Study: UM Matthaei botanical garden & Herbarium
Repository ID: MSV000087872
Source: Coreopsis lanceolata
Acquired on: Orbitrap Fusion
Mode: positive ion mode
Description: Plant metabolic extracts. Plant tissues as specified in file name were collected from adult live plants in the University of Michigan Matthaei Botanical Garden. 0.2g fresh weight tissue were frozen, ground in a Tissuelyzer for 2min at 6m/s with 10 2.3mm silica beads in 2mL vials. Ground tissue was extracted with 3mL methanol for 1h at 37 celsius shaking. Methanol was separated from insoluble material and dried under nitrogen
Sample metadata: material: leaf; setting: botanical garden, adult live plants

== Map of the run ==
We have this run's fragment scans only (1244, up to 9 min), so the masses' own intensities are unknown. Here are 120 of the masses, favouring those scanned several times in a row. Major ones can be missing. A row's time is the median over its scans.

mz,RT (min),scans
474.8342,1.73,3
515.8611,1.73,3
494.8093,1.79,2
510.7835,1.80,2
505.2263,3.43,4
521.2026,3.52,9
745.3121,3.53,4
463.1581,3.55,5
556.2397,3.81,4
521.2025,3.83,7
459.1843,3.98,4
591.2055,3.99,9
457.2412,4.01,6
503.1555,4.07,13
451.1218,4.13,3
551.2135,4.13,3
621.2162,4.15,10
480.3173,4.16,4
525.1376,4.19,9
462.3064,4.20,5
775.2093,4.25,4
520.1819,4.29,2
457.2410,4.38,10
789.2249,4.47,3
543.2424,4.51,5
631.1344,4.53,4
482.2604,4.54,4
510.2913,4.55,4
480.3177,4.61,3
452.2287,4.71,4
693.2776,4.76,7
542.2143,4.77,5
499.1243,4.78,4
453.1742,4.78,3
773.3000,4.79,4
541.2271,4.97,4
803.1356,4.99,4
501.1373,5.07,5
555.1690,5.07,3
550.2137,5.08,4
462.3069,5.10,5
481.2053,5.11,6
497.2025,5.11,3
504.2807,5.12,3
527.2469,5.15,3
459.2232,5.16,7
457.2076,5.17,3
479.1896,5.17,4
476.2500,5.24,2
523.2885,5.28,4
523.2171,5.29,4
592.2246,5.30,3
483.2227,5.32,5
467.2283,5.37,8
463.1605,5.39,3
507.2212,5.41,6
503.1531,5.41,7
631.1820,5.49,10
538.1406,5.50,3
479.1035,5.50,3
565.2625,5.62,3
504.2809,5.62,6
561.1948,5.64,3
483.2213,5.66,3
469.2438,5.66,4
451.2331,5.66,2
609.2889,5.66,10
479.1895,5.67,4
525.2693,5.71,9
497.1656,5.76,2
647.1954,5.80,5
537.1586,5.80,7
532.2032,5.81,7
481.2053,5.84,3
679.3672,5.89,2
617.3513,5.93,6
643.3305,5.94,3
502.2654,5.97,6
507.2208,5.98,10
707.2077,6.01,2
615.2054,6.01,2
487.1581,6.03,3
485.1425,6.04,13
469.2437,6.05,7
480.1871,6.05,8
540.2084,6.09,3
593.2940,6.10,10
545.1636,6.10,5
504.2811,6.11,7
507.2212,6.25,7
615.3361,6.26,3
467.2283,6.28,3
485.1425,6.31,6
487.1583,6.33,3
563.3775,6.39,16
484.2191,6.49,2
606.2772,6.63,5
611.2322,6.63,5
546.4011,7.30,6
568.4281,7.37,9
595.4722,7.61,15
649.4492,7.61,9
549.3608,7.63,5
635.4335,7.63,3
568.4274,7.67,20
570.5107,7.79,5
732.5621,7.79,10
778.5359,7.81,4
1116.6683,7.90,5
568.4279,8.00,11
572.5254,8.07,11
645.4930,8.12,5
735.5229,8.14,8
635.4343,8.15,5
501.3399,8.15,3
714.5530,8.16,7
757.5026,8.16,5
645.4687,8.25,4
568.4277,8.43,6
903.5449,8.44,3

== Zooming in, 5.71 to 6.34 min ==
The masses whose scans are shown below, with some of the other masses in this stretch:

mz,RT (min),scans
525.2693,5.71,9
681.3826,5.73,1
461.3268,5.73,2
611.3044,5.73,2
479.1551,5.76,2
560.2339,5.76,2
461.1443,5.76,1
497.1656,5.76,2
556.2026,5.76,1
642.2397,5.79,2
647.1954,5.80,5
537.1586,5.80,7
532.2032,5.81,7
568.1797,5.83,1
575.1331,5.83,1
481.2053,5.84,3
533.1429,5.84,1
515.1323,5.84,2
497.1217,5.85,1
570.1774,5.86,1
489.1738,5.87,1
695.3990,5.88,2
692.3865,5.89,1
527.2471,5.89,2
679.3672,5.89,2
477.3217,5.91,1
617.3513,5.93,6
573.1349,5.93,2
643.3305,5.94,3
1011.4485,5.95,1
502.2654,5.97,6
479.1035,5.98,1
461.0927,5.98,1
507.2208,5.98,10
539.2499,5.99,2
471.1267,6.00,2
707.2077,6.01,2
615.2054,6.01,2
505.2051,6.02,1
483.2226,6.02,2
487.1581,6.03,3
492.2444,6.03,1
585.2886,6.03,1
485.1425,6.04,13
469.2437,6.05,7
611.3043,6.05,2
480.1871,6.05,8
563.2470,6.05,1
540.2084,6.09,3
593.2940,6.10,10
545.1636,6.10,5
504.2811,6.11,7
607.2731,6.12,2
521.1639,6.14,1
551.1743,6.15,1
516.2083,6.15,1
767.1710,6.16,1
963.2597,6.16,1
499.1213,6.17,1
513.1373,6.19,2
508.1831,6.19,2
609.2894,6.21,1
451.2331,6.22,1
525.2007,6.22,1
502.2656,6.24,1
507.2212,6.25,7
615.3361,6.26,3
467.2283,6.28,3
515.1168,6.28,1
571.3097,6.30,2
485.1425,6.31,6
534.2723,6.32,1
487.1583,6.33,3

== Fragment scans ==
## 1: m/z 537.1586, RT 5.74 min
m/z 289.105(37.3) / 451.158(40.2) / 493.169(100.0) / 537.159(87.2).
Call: Likely formula C23H30O13 ([M+Na]+, ion C23H30NaO13+). Estimated probability 0.96.
Assigned peaks: 537.159 = C23H30NaO13+ (precursor) | 493.169 = C22H30NaO11+ loss of CO2 | 451.158 = C20H28NaO10+ loss of C3H2O3 | 289.105 = C14H18NaO5+

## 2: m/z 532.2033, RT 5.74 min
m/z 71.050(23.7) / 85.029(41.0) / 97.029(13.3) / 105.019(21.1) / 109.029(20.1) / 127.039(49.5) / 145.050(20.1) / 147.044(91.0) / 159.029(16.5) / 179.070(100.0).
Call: Elutes with scan 1, and the two masses fit one molecule, C23H30O13, as [M+Na]+ there and [M+NH4]+ here. That would make the ion C23H34NO13+.
Assigned peaks: 179.070 = C10H11O3+ | 159.029 = C6H7O5+ | 147.044 = C9H7O2+ | 145.050 = C6H9O4+ | 127.039 = C6H7O3+ | 109.029 = C6H5O2+ | 105.019 = C3H5O4+ | 97.029 = C5H5O2+ | 85.029 = C4H5O2+ | 71.050 = C4H7O+

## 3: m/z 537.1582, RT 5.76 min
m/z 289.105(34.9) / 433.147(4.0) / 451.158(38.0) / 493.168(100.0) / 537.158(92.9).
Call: Likely formula C23H30O13 ([M+Na]+, ion C23H30NaO13+). Estimated probability 0.96.
Assigned peaks: 537.158 = C23H30NaO13+ (precursor) | 493.168 = C22H30NaO11+ loss of CO2 | 451.158 = C20H28NaO10+ loss of C3H2O3 | 433.147 = C20H26NaO9+ | 289.105 = C14H18NaO5+

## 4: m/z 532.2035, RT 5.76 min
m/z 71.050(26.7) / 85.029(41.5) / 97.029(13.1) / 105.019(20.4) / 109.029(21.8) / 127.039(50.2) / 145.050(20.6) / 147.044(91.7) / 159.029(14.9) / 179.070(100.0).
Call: Appears at about the same time as scan 1, and together they fit one molecule, C23H30O13, as [M+Na]+ there and [M+NH4]+ here. The ion is then C23H34NO13+.
Assigned peaks: 179.070 = C10H11O3+ | 159.029 = C6H7O5+ | 147.044 = C9H7O2+ | 145.050 = C6H9O4+ | 127.039 = C6H7O3+ | 109.029 = C6H5O2+ | 105.019 = C3H5O4+ | 97.029 = C5H5O2+ | 85.029 = C4H5O2+ | 71.050 = C4H7O+

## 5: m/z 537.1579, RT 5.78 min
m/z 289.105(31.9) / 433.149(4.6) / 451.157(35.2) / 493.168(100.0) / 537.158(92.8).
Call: Likely formula C23H30O13 ([M+Na]+, ion C23H30NaO13+). Estimated probability 0.96.
Assigned peaks: 537.158 = C23H30NaO13+ (precursor) | 493.168 = C22H30NaO11+ loss of CO2 | 451.157 = C20H28NaO10+ loss of C3H2O3 | 289.105 = C14H18NaO5+

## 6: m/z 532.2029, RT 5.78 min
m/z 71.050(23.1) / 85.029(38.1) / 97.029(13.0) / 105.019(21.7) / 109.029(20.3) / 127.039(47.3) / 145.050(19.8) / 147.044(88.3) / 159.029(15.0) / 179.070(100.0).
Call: Appears at about the same time as scan 1, and the two masses fit one molecule, C23H30O13, as [M+Na]+ there and [M+NH4]+ here. That would make the ion C23H34NO13+.
Assigned peaks: 179.070 = C10H11O3+ | 159.029 = C6H7O5+ | 147.044 = C9H7O2+ | 145.050 = C6H9O4+ | 127.039 = C6H7O3+ | 109.029 = C6H5O2+ | 105.019 = C3H5O4+ | 97.029 = C5H5O2+ | 85.029 = C4H5O2+ | 71.050 = C4H7O+

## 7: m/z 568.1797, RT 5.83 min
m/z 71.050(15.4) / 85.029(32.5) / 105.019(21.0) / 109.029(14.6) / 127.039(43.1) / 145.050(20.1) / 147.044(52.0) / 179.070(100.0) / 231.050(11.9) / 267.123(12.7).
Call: By mass alone: 127.039 C6H7O3+, 109.029 C6H5O2+, 105.019 C3H5O4+, 85.029 C4H5O2+, 71.050 C4H7O+. Ranked ion formulas (unconfirmed): C22H35NO14P+ 0.29. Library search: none.

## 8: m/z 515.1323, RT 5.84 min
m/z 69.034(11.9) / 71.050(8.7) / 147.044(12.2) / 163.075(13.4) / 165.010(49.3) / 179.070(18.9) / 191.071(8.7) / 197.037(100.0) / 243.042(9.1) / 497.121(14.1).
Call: Neutral losses: H2O to 497.121. Ranked ion formulas (unconfirmed): C22H28O12P+ 0.64. If right, neutral C22H27O12P, [M+H]+. Assuming C22H28O12P+: peaks explained: 497.121 C22H26O11P+, 243.042 C10H12O5P+, 197.037 C9H10O3P+, 191.071 C11H11O3+, 179.070 C10H11O3+, 163.075 C10H11O2+, 147.044 C9H7O2+, 71.050 C4H7O+, 69.034 C4H5O+. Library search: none.

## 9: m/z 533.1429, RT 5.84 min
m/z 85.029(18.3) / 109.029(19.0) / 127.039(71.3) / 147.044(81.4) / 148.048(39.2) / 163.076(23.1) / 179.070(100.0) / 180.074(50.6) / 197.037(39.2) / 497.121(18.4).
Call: Neutral losses: 2 H2O to 497.121. By mass alone: 127.039 C6H7O3+, 109.029 C6H5O2+, 85.029 C4H5O2+. No formula scored well. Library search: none.

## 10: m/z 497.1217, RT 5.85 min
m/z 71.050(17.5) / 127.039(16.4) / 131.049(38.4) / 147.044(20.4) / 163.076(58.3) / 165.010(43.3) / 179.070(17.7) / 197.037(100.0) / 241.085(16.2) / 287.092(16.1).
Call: Best ion formula, uncertain: C23H26ClO10+. Estimated probability 0.59.
Assigned peaks: 287.092 = C16H15O5+ | 197.037 = C10H10ClO2+ | 179.070 = C10H11O3+ | 165.010 = C9H6ClO+ | 163.076 = C10H11O2+ | 147.044 = C9H7O2+ | 131.049 = C9H7O+ | 127.039 = C6H7O3+ | 71.050 = C4H7O+

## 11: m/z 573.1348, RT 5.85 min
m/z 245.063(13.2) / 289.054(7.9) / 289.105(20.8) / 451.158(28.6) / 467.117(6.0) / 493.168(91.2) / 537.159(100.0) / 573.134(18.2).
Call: Neutral losses: HCl to 537.159, HPO3 to 493.168. No formula scored well. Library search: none.

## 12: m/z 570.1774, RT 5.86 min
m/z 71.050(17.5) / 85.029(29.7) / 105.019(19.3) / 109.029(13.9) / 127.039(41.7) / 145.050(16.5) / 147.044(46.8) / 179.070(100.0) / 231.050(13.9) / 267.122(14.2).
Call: By mass alone: 127.039 C6H7O3+, 109.029 C6H5O2+, 105.019 C3H5O4+, 85.029 C4H5O2+, 71.050 C4H7O+. Ranked ion formulas (unconfirmed): C32H28NO9+ 0.20. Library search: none.

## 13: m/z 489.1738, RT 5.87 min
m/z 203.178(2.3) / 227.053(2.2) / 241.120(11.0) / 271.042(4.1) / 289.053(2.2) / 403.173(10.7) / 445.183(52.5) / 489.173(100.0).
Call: Likely formula C23H30O10 ([M+Na]+, ion C23H30NaO10+). Estimated probability 0.77.
Assigned peaks: 489.173 = C23H30NaO10+ (precursor) | 445.183 = C22H30NaO8+ loss of CO2 | 403.173 = C20H28NaO7+ loss of C3H2O3 | 289.053 = C9H14NaO9+ | 271.042 = C9H12NaO8+ | 241.120 = C14H18NaO2+ | 227.053 = C8H12NaO6+

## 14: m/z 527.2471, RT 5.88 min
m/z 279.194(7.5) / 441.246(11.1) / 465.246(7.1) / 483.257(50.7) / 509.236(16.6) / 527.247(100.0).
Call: Likely formula C24H40O11 ([M+Na]+, ion C24H40NaO11+). Estimated probability 0.73.
Assigned peaks: 527.247 = C24H40NaO11+ (precursor) | 509.236 = C24H38NaO10+ loss of H2O | 483.257 = C23H40NaO9+ loss of CO2 | 465.246 = C23H38NaO8+ loss of CH2O3 | 441.246 = C21H38NaO8+ loss of C3H2O3 | 279.194 = C15H28NaO3+

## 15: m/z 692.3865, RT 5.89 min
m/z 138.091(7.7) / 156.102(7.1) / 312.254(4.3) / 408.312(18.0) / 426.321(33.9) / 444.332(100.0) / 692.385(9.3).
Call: Best ion formula, uncertain: C33H58NO14+. This scan alone may not settle the call. Estimated probability 0.84.
Assigned peaks: 692.385 = C33H58NO14+ (precursor) | 444.332 = C24H46NO6+ | 426.321 = C24H44NO5+ | 408.312 = C24H42NO4+ | 312.254 = C18H34NO3+ | 156.102 = C8H14NO2+

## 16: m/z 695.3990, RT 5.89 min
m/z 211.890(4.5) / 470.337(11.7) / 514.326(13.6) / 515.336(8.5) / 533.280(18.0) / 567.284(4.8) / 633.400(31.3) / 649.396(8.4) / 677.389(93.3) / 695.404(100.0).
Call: Neutral losses: H2O to 677.389. Ranked ion formulas (unconfirmed): C38H55N4O8+ 0.12. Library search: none.

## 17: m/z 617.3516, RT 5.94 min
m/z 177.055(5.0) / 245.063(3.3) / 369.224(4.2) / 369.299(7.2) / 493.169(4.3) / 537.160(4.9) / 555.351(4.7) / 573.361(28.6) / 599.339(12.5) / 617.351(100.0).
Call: Likely formula C29H54O12 ([M+Na]+, ion C29H54NaO12+). Estimated probability 0.72.
Assigned peaks: 617.351 = C29H54NaO12+ (precursor) | 599.339 = C29H52NaO11+ loss of H2O | 573.361 = C28H54NaO10+ loss of CO2 | 555.351 = C28H52NaO9+ loss of CH2O3 | 369.299 = C20H42NaO4+ | 369.224 = C18H34NaO6+ | 245.063 = C8H14NaO7+ | 177.055 = C10H9O3+

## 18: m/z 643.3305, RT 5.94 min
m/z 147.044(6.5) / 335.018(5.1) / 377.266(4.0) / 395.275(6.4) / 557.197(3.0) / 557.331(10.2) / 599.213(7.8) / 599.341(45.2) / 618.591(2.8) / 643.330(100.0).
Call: Best ion formula, uncertain: C30H52NaO13+. This scan alone may not settle the call. Estimated probability 0.77.
Assigned peaks: 643.330 = C30H52NaO13+ (precursor) | 599.341 = C29H52NaO11+ loss of CO2 | 557.331 = C27H50NaO10+ loss of C3H2O3 | 377.266 = C21H38NaO4+ | 147.044 = C9H7O2+

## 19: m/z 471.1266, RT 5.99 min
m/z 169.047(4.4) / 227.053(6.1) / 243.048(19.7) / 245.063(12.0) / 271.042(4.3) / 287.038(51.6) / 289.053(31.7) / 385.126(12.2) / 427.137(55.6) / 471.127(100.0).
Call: Best ion formula, uncertain: C22H24NaO10+. Estimated probability 0.50.
Assigned peaks: 471.127 = C22H24NaO10+ (precursor) | 427.137 = C21H24NaO8+ loss of CO2 | 385.126 = C19H22NaO7+ loss of C3H2O3 | 289.053 = C9H14NaO9+ | 287.038 = C9H12NaO9+ | 271.042 = C9H12NaO8+ | 245.063 = C8H14NaO7+ | 243.048 = C8H12NaO7+ | 227.053 = C8H12NaO6+ | 169.047 = C6H10NaO4+

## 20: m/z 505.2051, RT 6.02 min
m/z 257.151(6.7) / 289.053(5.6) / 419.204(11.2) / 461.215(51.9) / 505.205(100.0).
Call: Likely formula C24H34O10 ([M+Na]+, ion C24H34NaO10+). Estimated probability 0.97.
Assigned peaks: 505.205 = C24H34NaO10+ (precursor) | 461.215 = C23H34NaO8+ loss of CO2 | 419.204 = C21H32NaO7+ loss of C3H2O3 | 289.053 = C9H14NaO9+ | 257.151 = C15H22NaO2+

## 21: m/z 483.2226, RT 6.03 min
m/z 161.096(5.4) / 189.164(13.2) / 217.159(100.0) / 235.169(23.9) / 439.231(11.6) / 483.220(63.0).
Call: Elutes with scan 20, and the two masses fit one molecule, C24H34O10, as [M+Na]+ there and [M+H]+ here. From this scan alone: Ranked ion formulas (unconfirmed): C22H36NaO10+ 0.16. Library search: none.

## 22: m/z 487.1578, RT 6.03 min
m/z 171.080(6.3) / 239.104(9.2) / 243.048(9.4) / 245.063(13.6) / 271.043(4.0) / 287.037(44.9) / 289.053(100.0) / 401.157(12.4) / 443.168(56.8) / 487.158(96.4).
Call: Likely formula C23H28O10 ([M+Na]+, ion C23H28NaO10+). Estimated probability 0.97.
Assigned peaks: 487.158 = C23H28NaO10+ (precursor) | 443.168 = C22H28NaO8+ loss of CO2 | 401.157 = C20H26NaO7+ loss of C3H2O3 | 289.053 = C9H14NaO9+ | 287.037 = C9H12NaO9+ | 271.043 = C9H12NaO8+ | 245.063 = C8H14NaO7+ | 243.048 = C8H12NaO7+ | 239.104 = C14H16NaO2+ | 171.080 = C12H11O+

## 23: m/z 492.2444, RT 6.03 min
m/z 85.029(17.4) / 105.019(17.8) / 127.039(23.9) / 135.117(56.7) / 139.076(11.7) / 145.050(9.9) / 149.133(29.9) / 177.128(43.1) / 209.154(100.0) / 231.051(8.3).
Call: Likely formula C22H34O11 ([M+NH4]+, ion C22H38NO11+). Estimated probability 1.00.
Possible structures for C22H34O11 [M+NH4]+ (probability): CCC=CCC1C(CC(=O)OC)CCC1OC1OC(COC(=O)CC(=O)O)C(O)C(O)C1O (in silico), p=0.15 | other, p=0.85
Assigned peaks: 231.051 = C9H11O7+ | 209.154 = C13H21O2+ | 177.128 = C12H17O+ | 149.133 = C11H17+ | 145.050 = C6H9O4+ | 139.076 = C8H11O2+ | 135.117 = C10H15+ | 127.039 = C6H7O3+ | 105.019 = C3H5O4+ | 85.029 = C4H5O2+

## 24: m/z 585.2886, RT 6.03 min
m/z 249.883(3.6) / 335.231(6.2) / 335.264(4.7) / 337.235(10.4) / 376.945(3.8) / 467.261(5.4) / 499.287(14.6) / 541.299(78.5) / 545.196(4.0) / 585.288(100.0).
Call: Likely formula C27H46O12 ([M+Na]+, ion C27H46NaO12+). Estimated probability 0.93.
Assigned peaks: 585.288 = C27H46NaO12+ (precursor) | 541.299 = C26H46NaO10+ loss of CO2 | 499.287 = C24H44NaO9+ loss of C3H2O3 | 467.261 = C23H40NaO8+ | 337.235 = C18H34NaO4+

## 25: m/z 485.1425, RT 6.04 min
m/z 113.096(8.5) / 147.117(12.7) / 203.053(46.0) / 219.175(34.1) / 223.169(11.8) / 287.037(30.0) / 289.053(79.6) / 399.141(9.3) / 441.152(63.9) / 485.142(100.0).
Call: Likely formula C23H26O10 ([M+Na]+, ion C23H26NaO10+). Estimated probability 0.95.
Assigned peaks: 485.142 = C23H26NaO10+ (precursor) | 441.152 = C22H26NaO8+ loss of CO2 | 399.141 = C20H24NaO7+ loss of C3H2O3 | 289.053 = C9H14NaO9+ | 287.037 = C9H12NaO9+ | 219.175 = C15H23O+ | 203.053 = C6H12NaO6+ | 147.117 = C11H15+ | 113.096 = C7H13O+

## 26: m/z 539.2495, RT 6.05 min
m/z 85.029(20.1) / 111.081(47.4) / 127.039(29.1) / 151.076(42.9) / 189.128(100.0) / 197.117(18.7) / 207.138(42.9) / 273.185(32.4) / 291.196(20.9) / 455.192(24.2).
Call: Ranked ion formulas (unconfirmed): C27H39O11+ 0.89. If right, neutral C27H38O11, [M+H]+. Assuming C27H39O11+: fragment formulas: 455.192 C22H31O10+, 291.196 C18H27O3+, 273.185 C18H25O2+, 207.138 C13H19O2+, 197.117 C11H17O3+, 189.128 C13H17O+, 151.076 C9H11O2+, 127.039 C6H7O3+, 111.081 C7H11O+, 85.029 C4H5O2+. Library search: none.

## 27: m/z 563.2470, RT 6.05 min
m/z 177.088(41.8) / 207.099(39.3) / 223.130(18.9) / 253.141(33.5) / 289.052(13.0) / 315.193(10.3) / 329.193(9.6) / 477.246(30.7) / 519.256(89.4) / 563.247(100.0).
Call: Likely formula C27H40O11 ([M+Na]+, ion C27H40NaO11+). Estimated probability 0.72.
Assigned peaks: 563.247 = C27H40NaO11+ (precursor) | 519.256 = C26H40NaO9+ loss of CO2 | 477.246 = C24H38NaO8+ loss of C3H2O3 | 329.193 = C15H30NaO6+ | 315.193 = C18H28NaO3+ | 289.052 = C9H14NaO9+ | 253.141 = C12H22NaO4+ | 223.130 = C11H20NaO3+ | 207.099 = C10H16NaO3+ | 177.088 = C9H14NaO2+

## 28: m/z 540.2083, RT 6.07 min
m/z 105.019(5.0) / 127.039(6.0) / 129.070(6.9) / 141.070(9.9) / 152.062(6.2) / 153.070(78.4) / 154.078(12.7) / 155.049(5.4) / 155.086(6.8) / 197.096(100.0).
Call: Likely formula C25H30O12 ([M+NH4]+, ion C25H34NO12+). This ion alone may not settle the call. Estimated probability 0.92.
Assigned peaks: 197.096 = C14H13O+ | 155.086 = C12H11+ | 155.049 = C11H7O+ | 154.078 = C12H10+• | 153.070 = C12H9+ | 141.070 = C11H9+ | 129.070 = C10H9+ | 127.039 = C6H7O3+ | 105.019 = C3H5O4+

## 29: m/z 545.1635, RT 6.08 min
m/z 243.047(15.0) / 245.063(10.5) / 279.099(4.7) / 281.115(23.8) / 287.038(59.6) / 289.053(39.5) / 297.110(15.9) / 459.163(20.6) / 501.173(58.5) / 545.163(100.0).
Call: Elutes with scan 28, and the two masses fit one molecule, C25H30O12, as [M+NH4]+ there and [M+Na]+ here. So this ion is probably C25H30NaO12+.
Possible structures for C25H30O12 [M+Na]+ (probability): COc1ccc(C2=COC3CC(OC4OC(COC(=O)CC(=O)O)C(O)C(O)C4O)CCC3C2=O)cc1, p=0.13 | CC=C1C(=O)OC2C1CCC(C)=C1C(=O)C=C(COC3OC(COC(=O)CC(=O)O)C(O)C(O)C3O)C12 (in silico), p=0.03 | other, p=0.84
Assigned peaks: 545.163 = C25H30NaO12+ (precursor) | 501.173 = C24H30NaO10+ loss of CO2 | 459.163 = C22H28NaO9+ loss of C3H2O3 | 297.110 = C16H18NaO4+ | 289.053 = C9H14NaO9+ | 287.038 = C9H12NaO9+ | 281.115 = C16H18NaO3+ | 279.099 = C16H16NaO3+ | 245.063 = C8H14NaO7+ | 243.047 = C8H12NaO7+

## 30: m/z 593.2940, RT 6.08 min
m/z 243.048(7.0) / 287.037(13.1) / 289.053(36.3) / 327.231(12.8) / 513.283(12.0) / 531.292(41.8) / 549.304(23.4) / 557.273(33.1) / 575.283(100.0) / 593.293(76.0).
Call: Likely formula C29H46O11 ([M+Na]+, ion C29H46NaO11+). Estimated probability 0.91.
Assigned peaks: 593.293 = C29H46NaO11+ (precursor) | 575.283 = C29H44NaO10+ loss of H2O | 549.304 = C28H46NaO9+ loss of CO2 | 531.292 = C28H44NaO8+ loss of CH2O3 | 513.283 = C28H42NaO7+ loss of CH4O4 | 289.053 = C9H14NaO9+ | 287.037 = C9H12NaO9+ | 243.048 = C8H12NaO7+

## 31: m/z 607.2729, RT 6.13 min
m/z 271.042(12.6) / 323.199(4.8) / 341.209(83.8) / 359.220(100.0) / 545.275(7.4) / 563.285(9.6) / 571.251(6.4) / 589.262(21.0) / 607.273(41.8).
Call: Likely formula C29H44O12 ([M+Na]+, ion C29H44NaO12+). Estimated probability 0.96.
Assigned peaks: 607.273 = C29H44NaO12+ (precursor) | 589.262 = C29H42NaO11+ loss of H2O | 563.285 = C28H44NaO10+ loss of CO2 | 545.275 = C28H42NaO9+ loss of CH2O3 | 359.220 = C20H32NaO4+ | 341.209 = C20H30NaO3+ | 323.199 = C20H28NaO2+ | 271.042 = C9H12NaO8+

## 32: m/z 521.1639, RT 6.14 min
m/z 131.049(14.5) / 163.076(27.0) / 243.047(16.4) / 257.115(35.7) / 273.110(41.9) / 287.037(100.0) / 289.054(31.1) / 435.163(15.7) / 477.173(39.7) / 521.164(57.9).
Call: Likely formula C23H30O12 ([M+Na]+, ion C23H30NaO12+). Estimated probability 0.97.
Assigned peaks: 521.164 = C23H30NaO12+ (precursor) | 477.173 = C22H30NaO10+ loss of CO2 | 435.163 = C20H28NaO9+ loss of C3H2O3 | 289.054 = C9H14NaO9+ | 287.037 = C9H12NaO9+ | 273.110 = C14H18NaO4+ | 257.115 = C14H18NaO3+ | 243.047 = C8H12NaO7+ | 163.076 = C10H11O2+ | 131.049 = C9H7O+

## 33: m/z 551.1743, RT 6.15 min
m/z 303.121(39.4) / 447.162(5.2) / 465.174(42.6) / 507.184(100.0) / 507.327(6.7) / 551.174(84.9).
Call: Likely formula C24H32O13 ([M+Na]+, ion C24H32NaO13+). Estimated probability 0.95.
Assigned peaks: 551.174 = C24H32NaO13+ (precursor) | 507.184 = C23H32NaO11+ loss of CO2 | 465.174 = C21H30NaO10+ loss of C3H2O3 | 447.162 = C21H28NaO9+ | 303.121 = C15H20NaO5+

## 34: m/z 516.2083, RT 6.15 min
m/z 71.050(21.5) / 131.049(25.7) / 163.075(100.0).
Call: Appears at about the same time as scan 32, and together they fit one molecule, C23H30O12, as [M+Na]+ there and [M+NH4]+ here. That would make the ion C23H34NO12+.
Assigned peaks: 163.075 = C10H11O2+ | 131.049 = C9H7O+ | 71.050 = C4H7O+

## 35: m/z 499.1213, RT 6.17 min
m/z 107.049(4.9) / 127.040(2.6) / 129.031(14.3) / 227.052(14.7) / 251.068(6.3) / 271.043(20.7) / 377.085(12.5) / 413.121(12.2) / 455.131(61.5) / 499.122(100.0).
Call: Likely formula C23H24O11 ([M+Na]+, ion C23H24NaO11+). Estimated probability 0.97.
Possible structures for C23H24O11 [M+Na]+ (probability): O=C(O)CC(=O)OCC1OC(Oc2ccccc2COC(=O)c2ccccc2)C(O)C(O)C1O (in silico), p=0.20 | other, p=0.80
Assigned peaks: 499.122 = C23H24NaO11+ (precursor) | 455.131 = C22H24NaO9+ loss of CO2 | 413.121 = C20H22NaO8+ loss of C3H2O3 | 377.085 = C16H18NaO9+ | 271.043 = C9H12NaO8+ | 251.068 = C14H12NaO3+ | 227.052 = C8H12NaO6+ | 129.031 = C7H6NaO+ | 127.040 = C6H7O3+ | 107.049 = C7H7O+

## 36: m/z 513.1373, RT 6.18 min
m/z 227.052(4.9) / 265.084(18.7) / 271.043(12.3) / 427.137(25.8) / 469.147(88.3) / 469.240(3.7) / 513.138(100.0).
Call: Likely formula C24H26O11 ([M+Na]+, ion C24H26NaO11+). Estimated probability 0.99.
Assigned peaks: 513.138 = C24H26NaO11+ (precursor) | 469.147 = C23H26NaO9+ loss of CO2 | 427.137 = C21H24NaO8+ loss of C3H2O3 | 271.043 = C9H12NaO8+ | 265.084 = C15H14NaO3+ | 227.052 = C8H12NaO6+

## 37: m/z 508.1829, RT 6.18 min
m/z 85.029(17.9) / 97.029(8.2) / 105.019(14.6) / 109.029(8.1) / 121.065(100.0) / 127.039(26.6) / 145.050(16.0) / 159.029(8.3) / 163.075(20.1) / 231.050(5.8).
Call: Appears at about the same time as scan 36, and the two masses fit one molecule, C24H26O11, as [M+Na]+ there and [M+NH4]+ here. So this ion is probably C24H30NO11+.
Assigned peaks: 231.050 = C9H11O7+ | 163.075 = C10H11O2+ | 159.029 = C6H7O5+ | 145.050 = C6H9O4+ | 127.039 = C6H7O3+ | 121.065 = C8H9O+ | 109.029 = C6H5O2+ | 105.019 = C3H5O4+ | 97.029 = C5H5O2+ | 85.029 = C4H5O2+

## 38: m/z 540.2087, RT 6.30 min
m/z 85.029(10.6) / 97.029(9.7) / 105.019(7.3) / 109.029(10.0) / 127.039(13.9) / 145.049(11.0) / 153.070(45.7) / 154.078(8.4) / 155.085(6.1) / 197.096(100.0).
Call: Best ion formula, uncertain: C25H34NO12+. This ion alone may not settle the call. Estimated probability 0.59.
Assigned peaks: 197.096 = C14H13O+ | 155.085 = C12H11+ | 153.070 = C12H9+ | 145.049 = C6H9O4+ | 127.039 = C6H7O3+ | 109.029 = C6H5O2+ | 105.019 = C3H5O4+ | 97.029 = C5H5O2+ | 85.029 = C4H5O2+

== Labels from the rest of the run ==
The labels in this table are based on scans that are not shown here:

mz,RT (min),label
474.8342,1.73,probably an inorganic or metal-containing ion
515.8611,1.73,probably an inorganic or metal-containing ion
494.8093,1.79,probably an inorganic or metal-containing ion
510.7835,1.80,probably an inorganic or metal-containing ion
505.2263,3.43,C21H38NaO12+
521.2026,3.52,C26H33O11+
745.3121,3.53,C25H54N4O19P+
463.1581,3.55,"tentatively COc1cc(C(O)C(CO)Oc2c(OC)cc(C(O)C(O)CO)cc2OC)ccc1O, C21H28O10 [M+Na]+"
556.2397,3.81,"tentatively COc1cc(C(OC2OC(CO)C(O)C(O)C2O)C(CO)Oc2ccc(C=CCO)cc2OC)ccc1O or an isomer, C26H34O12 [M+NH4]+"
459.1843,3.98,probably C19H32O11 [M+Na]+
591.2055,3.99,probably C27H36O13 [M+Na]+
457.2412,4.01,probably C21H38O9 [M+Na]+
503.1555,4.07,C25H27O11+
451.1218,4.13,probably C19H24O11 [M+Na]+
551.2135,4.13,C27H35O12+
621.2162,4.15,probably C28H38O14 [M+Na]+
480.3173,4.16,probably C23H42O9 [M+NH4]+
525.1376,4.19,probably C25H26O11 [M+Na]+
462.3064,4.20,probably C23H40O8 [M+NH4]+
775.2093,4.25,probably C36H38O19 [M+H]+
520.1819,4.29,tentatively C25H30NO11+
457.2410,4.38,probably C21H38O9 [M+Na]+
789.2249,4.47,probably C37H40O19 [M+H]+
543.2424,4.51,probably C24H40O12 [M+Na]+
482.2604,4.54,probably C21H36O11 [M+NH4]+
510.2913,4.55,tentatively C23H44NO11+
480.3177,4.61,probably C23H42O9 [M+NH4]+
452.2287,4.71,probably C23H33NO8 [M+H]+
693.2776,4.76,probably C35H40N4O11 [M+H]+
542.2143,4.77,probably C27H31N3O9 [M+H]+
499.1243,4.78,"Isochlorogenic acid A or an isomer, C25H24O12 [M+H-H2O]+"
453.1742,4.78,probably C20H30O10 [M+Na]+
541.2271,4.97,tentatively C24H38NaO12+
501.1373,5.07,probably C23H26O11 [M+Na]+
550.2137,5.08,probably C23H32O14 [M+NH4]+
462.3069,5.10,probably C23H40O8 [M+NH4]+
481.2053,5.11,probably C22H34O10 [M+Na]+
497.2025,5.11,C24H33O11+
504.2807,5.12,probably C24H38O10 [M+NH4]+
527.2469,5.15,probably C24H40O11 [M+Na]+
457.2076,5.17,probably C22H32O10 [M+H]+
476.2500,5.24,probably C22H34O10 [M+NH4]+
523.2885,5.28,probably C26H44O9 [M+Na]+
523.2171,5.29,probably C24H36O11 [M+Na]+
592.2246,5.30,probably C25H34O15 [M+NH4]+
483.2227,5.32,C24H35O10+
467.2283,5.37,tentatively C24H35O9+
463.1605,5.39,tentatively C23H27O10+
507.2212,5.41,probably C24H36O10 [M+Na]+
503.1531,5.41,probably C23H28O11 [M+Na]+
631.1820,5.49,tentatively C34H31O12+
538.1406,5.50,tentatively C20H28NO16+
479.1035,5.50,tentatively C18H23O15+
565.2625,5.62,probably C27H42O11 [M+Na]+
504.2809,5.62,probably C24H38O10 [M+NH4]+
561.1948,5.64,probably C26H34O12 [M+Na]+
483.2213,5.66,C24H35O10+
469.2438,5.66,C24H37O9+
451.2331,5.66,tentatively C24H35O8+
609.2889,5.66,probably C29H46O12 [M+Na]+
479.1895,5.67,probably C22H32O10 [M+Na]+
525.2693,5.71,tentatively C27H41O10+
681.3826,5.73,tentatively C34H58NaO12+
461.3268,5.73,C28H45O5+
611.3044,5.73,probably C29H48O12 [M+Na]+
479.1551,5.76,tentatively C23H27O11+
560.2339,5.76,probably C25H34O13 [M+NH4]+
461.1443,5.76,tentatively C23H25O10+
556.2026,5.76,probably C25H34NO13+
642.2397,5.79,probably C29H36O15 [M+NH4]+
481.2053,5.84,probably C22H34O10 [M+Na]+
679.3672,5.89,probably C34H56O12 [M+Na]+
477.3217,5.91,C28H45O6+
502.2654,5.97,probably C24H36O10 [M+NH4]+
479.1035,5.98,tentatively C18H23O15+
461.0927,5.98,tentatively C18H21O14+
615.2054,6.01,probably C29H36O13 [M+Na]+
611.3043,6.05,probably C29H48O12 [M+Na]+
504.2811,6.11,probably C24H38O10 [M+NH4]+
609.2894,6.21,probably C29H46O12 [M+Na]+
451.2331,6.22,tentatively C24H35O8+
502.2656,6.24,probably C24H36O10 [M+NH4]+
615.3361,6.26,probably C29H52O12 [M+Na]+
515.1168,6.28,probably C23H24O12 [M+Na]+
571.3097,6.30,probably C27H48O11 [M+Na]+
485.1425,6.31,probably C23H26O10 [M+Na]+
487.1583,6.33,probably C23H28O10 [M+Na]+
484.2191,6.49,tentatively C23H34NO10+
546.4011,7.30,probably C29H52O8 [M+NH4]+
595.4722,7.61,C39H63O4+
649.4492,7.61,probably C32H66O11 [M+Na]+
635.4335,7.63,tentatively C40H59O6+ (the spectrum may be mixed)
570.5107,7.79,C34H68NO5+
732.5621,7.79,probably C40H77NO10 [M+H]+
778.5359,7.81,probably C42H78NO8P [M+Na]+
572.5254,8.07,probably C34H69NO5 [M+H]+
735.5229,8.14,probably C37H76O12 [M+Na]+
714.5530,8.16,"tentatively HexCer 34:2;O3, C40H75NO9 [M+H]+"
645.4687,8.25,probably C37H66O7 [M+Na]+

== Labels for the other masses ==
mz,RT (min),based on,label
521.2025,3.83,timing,probably [M+H-H2O]+ of the molecule that gives 556.2397 (C26H34O12)
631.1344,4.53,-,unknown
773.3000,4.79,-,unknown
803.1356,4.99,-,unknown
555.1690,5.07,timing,probably [M+Na]+ of the molecule that gives 550.2137 (C23H32O14)
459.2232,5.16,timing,probably [M+H]+ of the molecule that gives 476.2500 (C22H34O10)
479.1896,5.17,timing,probably [M+Na]+ of the molecule that gives 457.2076 (C22H32O10)
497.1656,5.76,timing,probably [M+H-H2O]+ of the molecule that gives 532.2032 (C23H30O13)
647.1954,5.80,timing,probably [M+Na]+ of the molecule that gives 642.2397 (C29H36O15)
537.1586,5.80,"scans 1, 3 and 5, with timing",probably [M+Na]+ of the molecule that gives 532.2032 (C23H30O13)
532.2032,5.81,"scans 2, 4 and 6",probably C23H30O13 [M+NH4]+
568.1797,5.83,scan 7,unknown
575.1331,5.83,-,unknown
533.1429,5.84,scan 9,unknown
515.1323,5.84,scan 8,unknown
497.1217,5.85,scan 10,tentatively C23H26ClO10+
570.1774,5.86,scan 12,unknown
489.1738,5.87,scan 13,probably C23H30O10 [M+Na]+
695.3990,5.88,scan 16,unknown
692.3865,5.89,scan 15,tentatively C33H58NO14+
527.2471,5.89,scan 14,probably C24H40O11 [M+Na]+
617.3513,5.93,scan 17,probably C29H54O12 [M+Na]+
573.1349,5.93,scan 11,unknown
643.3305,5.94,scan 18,tentatively C30H52NaO13+
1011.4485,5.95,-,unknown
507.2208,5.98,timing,probably [M+Na]+ of the molecule that gives 502.2654 (C24H36O10)
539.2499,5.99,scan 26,unknown
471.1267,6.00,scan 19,tentatively C22H24NaO10+
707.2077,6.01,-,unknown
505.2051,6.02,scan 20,probably C24H34O10 [M+Na]+
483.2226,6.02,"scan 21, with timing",probably [M+H]+ of the molecule that gives 505.2051 (C24H34O10)
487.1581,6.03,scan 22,probably C23H28O10 [M+Na]+
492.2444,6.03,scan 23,probably C22H34O11 [M+NH4]+
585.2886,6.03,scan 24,probably C27H46O12 [M+Na]+
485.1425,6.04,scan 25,probably C23H26O10 [M+Na]+
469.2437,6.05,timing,probably [M+H-H2O]+ of the molecule that gives 504.2811 (C24H38O10)
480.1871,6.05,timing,probably [M+NH4]+ of the molecule that gives 485.1425 (C23H26O10)
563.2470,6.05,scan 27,probably C27H40O11 [M+Na]+
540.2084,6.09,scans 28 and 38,probably C25H30O12 [M+NH4]+
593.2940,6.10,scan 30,probably C29H46O11 [M+Na]+
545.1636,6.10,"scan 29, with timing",probably [M+Na]+ of the molecule that gives 540.2084 (C25H30O12)
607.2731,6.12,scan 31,probably C29H44O12 [M+Na]+
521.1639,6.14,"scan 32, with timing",probably [M+Na]+ of the molecule that gives 516.2083 (C23H30O12)
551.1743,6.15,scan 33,probably C24H32O13 [M+Na]+
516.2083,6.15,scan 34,probably C23H30O12 [M+NH4]+
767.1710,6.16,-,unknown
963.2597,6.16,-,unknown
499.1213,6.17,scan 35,probably C23H24O11 [M+Na]+
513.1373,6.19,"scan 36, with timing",probably [M+Na]+ of the molecule that gives 508.1831 (C24H26O11)
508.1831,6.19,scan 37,probably C24H26O11 [M+NH4]+
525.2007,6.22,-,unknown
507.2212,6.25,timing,probably [M+Na]+ of the molecule that gives 502.2656 (C24H36O10)
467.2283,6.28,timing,probably [M+H-H2O]+ of the molecule that gives 502.2656 (C24H36O10)
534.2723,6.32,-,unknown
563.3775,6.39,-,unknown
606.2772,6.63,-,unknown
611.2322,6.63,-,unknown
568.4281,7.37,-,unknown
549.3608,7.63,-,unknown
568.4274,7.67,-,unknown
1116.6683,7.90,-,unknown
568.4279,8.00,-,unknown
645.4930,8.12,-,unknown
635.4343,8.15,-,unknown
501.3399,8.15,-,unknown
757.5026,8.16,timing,probably [M+2Na-H]+ of the molecule that gives 735.5229 (C37H76O12)
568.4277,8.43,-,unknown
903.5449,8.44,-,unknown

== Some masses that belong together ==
- At 3.81 min, 2 masses probably come from one molecule, tentatively COc1cc(C(OC2OC(CO)C(O)C(O)C2O)C(CO)Oc2ccc(C=CCO)cc2OC)ccc1O or an isomer (C26H34O12): 556.2397 [M+NH4]+ and 521.2025 [M+H-H2O]+.
- At 5.08 min, 2 masses probably come from one molecule, C23H32O14: 550.2137 [M+NH4]+ and 555.1690 [M+Na]+.
- At 5.17 min, 2 masses probably come from one molecule, C22H32O10: 457.2076 [M+H]+ and 479.1896 [M+Na]+.
- At 5.24 min, 2 masses probably come from one molecule, C22H34O10: 476.2500 [M+NH4]+ and 459.2232 [M+H]+.
- At 5.79 min, 2 masses probably come from one molecule, C29H36O15: 642.2397 [M+NH4]+ and 647.1954 [M+Na]+.
- At 5.81 min, 3 masses probably come from one molecule, C23H30O13: 532.2032 [M+NH4]+, 537.1586 [M+Na]+ and 497.1656 [M+H-H2O]+.
- At 5.97 min, 2 masses probably come from one molecule, C24H36O10: 502.2654 [M+NH4]+ and 507.2208 [M+Na]+.
- At 6.02 min, 2 masses probably come from one molecule, C24H34O10: 505.2051 [M+Na]+ and 483.2226 [M+H]+.
- At 6.04 min, 2 masses probably come from one molecule, C23H26O10: 485.1425 [M+Na]+ and 480.1871 [M+NH4]+.
- At 6.09 min, 2 masses probably come from one molecule, C25H30O12: 540.2084 [M+NH4]+ and 545.1636 [M+Na]+.
- At 6.11 min, 2 masses probably come from one molecule, C24H38O10: 504.2811 [M+NH4]+ and 469.2437 [M+H-H2O]+.
- At 6.15 min, 2 masses probably come from one molecule, C23H30O12: 516.2083 [M+NH4]+ and 521.1639 [M+Na]+.
- At 6.19 min, 2 masses probably come from one molecule, C24H26O11: 508.1831 [M+NH4]+ and 513.1373 [M+Na]+.
- At 6.24 min, 3 masses probably come from one molecule, C24H36O10: 502.2656 [M+NH4]+, 507.2212 [M+Na]+ and 467.2283 [M+H-H2O]+.
- At 8.14 min, 2 masses probably come from one molecule, C37H76O12: 735.5229 [M+Na]+ and 757.5026 [M+2Na-H]+.